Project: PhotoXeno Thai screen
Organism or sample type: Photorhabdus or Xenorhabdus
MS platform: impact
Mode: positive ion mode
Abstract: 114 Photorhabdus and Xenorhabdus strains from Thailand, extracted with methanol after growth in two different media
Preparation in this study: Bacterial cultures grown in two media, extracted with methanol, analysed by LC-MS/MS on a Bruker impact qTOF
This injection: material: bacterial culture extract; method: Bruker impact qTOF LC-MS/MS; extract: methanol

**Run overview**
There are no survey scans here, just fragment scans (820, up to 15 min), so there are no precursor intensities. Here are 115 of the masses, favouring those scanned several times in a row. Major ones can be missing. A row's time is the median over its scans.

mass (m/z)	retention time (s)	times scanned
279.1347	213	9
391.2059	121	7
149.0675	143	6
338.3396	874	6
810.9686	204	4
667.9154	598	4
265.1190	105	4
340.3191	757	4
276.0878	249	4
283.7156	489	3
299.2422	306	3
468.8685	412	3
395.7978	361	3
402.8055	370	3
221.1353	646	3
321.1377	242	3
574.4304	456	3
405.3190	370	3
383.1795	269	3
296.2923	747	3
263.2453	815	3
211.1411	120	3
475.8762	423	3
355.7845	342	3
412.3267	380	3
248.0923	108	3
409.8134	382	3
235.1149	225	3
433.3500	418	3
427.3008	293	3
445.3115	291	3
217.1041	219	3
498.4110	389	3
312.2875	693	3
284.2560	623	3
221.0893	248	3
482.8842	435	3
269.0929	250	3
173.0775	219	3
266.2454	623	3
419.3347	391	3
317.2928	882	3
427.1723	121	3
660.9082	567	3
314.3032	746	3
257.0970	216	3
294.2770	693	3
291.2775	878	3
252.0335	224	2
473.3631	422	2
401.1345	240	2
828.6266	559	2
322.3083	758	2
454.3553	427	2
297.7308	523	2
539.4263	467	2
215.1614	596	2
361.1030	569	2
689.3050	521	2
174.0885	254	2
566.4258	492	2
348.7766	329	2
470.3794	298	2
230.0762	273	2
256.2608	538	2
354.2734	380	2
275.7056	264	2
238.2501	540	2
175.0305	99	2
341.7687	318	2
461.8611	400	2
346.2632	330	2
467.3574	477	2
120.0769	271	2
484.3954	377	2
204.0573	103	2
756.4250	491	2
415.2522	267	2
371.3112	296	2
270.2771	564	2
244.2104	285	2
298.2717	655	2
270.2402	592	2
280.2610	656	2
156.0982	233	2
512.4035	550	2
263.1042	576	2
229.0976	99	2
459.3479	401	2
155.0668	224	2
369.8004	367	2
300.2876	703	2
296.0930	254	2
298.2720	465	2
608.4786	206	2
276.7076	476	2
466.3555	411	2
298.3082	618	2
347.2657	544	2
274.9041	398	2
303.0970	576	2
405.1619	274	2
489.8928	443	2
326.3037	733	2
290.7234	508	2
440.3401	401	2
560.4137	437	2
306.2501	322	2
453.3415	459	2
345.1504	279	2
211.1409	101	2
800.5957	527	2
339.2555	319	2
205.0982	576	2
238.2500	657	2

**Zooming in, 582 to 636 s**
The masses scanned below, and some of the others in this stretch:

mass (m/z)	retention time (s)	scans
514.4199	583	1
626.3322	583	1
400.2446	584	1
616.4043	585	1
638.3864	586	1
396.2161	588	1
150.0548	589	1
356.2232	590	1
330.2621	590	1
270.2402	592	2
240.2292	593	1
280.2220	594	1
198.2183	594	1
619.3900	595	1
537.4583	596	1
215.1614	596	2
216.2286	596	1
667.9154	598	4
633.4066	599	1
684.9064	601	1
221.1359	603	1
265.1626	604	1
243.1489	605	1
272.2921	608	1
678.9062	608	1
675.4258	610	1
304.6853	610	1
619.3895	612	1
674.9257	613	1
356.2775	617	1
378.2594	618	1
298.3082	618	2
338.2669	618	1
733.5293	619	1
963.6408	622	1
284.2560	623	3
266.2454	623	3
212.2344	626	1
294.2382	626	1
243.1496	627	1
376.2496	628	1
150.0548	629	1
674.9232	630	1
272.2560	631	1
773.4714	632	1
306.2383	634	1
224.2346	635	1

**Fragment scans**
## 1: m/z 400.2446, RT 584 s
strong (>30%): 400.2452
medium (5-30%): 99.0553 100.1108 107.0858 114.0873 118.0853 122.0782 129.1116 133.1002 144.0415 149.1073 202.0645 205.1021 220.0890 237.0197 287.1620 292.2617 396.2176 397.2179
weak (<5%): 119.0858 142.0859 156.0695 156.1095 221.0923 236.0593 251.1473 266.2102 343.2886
Likely formula C22H35NO4 ([M+Na]+, ion C22H35NNaO4+). Class: Carboxylic acids and derivatives. Another ion of the same compound would help confirm this.

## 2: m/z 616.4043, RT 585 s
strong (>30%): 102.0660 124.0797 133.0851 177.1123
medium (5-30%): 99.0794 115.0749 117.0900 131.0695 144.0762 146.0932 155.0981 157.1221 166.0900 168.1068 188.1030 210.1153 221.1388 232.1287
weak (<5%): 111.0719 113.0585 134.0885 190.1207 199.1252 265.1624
Tentative composition C33H54N5O6+. This scan alone may not settle the call.
Structure candidates for C33H53N5O6 [M+H]+, most likely first:
CC(C)CC1NC(=O)C(Cc2ccc(O)cc2)NC(=O)C(CC(C)C)NC(=O)C(CC(C)C)NC(=O)C(CC(C)C)NC1=O: 12%
not listed: 88%

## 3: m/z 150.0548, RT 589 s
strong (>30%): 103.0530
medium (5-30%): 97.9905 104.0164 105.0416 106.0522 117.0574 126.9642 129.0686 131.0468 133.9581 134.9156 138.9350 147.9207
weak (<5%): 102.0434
Tentative composition C8H8NO2+.

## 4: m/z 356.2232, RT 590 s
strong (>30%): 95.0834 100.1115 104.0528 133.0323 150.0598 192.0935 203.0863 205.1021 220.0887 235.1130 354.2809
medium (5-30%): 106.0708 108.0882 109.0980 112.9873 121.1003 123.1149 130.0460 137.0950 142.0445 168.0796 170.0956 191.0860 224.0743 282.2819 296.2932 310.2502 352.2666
By mass alone: 100.1115 C6H14N+. No confident formula. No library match.

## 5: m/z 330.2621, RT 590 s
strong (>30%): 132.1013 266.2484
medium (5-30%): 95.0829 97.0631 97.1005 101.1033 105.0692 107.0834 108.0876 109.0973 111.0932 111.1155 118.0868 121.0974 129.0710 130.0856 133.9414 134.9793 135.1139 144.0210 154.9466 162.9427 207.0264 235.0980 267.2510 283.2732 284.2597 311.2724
The ion is C18H36NO4+.

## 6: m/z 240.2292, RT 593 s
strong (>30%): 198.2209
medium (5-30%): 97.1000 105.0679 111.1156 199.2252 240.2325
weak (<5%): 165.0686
Neutral losses: C2H2O to 198.2209. Likely formula C15H29NO ([M+H]+, ion C15H30NO+).

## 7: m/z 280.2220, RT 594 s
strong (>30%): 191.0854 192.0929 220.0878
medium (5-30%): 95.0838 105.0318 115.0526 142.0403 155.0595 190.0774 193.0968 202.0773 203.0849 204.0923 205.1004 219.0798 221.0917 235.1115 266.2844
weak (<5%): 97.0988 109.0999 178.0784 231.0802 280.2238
Tentative composition C15H31NNaO2+. Another ion of the same compound would help confirm this. Some main peaks are unassigned, so the spectrum may be mixed.

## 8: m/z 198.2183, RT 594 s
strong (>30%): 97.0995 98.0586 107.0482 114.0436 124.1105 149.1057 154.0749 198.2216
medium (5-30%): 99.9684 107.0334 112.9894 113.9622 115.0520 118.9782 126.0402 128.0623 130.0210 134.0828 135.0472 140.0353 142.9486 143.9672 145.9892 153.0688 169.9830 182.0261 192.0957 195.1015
Tentative composition C13H28N+. May be an in-source fragment. Some main peaks are unassigned, so the spectrum may be mixed.

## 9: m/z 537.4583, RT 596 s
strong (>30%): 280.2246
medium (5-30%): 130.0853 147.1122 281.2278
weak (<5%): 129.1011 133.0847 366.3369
Formula candidates: C32H61N2O4+, score 0.59. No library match.

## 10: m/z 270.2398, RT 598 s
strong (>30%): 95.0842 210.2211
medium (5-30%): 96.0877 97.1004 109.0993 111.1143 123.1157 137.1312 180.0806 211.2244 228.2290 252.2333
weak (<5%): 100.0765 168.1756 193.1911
Neutral losses: C2H4O2 to 210.2211. Tentative composition C16H32NO2+. This scan alone may not settle the call.

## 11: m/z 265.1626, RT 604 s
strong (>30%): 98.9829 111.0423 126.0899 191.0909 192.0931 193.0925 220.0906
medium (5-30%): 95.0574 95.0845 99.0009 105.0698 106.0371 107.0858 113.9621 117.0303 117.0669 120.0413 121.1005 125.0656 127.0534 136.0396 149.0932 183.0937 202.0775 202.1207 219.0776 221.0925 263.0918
By mass alone: 107.0858 C8H11+. No confident formula. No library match.

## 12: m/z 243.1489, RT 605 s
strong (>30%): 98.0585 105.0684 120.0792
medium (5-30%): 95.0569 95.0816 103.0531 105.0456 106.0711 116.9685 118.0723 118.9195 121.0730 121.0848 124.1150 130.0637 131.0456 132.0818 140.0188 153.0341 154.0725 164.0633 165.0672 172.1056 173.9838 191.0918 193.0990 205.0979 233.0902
Formula candidates: C15H19N2O+, score 0.38. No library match.

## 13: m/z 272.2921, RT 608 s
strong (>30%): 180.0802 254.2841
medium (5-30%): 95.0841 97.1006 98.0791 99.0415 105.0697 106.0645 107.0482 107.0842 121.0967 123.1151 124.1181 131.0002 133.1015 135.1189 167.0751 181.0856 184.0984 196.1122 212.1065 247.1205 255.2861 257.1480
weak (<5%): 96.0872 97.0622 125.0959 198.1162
Tentative composition C17H38NO+.

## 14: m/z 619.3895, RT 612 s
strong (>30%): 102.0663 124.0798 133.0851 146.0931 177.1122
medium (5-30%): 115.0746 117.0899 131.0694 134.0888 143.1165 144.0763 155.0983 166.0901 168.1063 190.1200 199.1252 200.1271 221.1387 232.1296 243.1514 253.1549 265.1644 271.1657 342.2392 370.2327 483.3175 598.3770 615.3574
Tentative composition C28H59O14+.

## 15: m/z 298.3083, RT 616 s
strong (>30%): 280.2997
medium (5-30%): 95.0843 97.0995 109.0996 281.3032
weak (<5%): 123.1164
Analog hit: 1-desoxymethylsphinganine (m17:0) | CCCCCCCCCCCCCCCC(O)CN | [M+H]+ | delta +26.0157 | +C2H2. 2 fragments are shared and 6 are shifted. So [M+H]+ of C19H39NO. Suggests C2H2 more (two carbons and a double bond).

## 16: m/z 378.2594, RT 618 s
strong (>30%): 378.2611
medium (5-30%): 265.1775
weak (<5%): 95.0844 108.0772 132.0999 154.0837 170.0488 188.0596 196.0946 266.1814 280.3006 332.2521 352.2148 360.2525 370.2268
Likely formula C20H37NO4 ([M+Na]+, ion C20H37NNaO4+). Class: Carboxylic acids and derivatives. Another ion of the same compound would help confirm this.

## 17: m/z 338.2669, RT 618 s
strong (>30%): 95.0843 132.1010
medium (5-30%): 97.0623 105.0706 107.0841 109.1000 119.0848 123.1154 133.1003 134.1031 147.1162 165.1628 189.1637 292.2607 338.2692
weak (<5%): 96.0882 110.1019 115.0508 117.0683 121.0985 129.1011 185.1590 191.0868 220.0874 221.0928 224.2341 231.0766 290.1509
Likely formula C20H35NO3 ([M+H]+, ion C20H36NO3+).

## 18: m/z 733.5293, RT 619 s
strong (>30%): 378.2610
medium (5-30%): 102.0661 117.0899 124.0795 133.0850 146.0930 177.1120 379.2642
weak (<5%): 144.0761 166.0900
Elutes with scan 16, and together they fit one molecule, C20H37NO4, as [M+Na]+ there and [2M+Na]+ here. That would make the ion C40H74N2NaO8+.

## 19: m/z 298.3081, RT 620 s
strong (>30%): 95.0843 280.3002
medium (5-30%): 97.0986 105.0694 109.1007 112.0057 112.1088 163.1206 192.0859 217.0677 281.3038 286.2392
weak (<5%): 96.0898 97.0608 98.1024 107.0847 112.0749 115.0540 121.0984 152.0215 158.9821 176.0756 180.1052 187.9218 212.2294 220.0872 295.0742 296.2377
Neutral losses: H2O to 280.3002. Likely formula C19H39NO ([M+H]+, ion C19H40NO+).

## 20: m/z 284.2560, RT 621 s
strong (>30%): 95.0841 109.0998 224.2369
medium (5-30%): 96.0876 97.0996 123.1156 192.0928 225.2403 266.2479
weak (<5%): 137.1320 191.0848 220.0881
Neutral losses: C2H4O2 to 224.2369. The ion is C17H34NO2+. This scan alone may not settle the call.

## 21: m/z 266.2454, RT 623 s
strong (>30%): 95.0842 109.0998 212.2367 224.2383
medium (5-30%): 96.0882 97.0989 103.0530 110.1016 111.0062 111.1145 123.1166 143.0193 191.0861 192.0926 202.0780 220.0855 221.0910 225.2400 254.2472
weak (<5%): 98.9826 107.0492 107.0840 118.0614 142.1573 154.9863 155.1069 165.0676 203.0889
The ion is C17H32NO+. This scan alone may not settle the call.

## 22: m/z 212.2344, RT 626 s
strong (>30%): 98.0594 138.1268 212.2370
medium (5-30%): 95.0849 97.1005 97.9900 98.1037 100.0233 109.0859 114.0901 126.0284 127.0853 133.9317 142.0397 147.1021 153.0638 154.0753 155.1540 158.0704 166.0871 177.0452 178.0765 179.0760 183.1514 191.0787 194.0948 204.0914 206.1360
Tentative composition C14H30N+. May be an in-source fragment. Some main peaks are unassigned, so the spectrum may be mixed.

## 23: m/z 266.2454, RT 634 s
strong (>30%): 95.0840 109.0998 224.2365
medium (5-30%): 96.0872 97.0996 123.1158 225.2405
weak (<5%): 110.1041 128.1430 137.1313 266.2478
The ion is C17H32NO+.

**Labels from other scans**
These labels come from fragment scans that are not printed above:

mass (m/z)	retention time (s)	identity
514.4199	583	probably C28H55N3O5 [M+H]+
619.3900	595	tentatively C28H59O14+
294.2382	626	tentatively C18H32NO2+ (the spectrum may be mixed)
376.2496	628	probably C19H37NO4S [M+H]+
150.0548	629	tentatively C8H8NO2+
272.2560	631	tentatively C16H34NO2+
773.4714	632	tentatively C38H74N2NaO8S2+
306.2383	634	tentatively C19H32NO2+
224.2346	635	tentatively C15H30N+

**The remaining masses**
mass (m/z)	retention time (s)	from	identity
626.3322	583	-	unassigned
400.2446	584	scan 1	probably C22H35NO4 [M+Na]+
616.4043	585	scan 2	tentatively C33H54N5O6+
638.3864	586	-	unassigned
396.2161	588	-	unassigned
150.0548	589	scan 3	tentatively C8H8NO2+
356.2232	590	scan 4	unassigned
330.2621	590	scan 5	C18H36NO4+
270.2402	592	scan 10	tentatively C16H32NO2+
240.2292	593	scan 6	probably C15H29NO [M+H]+
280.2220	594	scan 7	tentatively C15H31NNaO2+ (the spectrum may be mixed)
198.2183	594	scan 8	tentatively C13H28N+ (the spectrum may be mixed)
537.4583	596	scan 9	unassigned
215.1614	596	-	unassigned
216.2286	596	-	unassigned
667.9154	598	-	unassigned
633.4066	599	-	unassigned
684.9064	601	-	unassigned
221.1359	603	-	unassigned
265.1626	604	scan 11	unassigned
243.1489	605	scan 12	unassigned
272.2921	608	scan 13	tentatively C17H38NO+
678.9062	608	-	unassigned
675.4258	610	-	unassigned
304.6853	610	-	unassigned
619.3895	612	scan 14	tentatively C28H59O14+
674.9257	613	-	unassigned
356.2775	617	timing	probably [M+H]+ of the molecule that gives 378.2594 (C20H37NO4)
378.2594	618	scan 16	probably C20H37NO4 [M+Na]+
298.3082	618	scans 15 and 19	probably C19H39NO [M+H]+
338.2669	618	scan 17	probably C20H35NO3 [M+H]+
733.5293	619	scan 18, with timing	probably [2M+Na]+ of the molecule that gives 378.2594 (C20H37NO4)
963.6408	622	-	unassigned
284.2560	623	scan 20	probably C17H34NO2+
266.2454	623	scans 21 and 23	probably C17H32NO+
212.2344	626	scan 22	tentatively C14H30N+ (the spectrum may be mixed)
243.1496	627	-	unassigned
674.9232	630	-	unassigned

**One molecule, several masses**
- At 618 s, 3 masses probably come from one molecule, C20H37NO4: 378.2594 [M+Na]+, 356.2775 [M+H]+ and 733.5293 [2M+Na]+.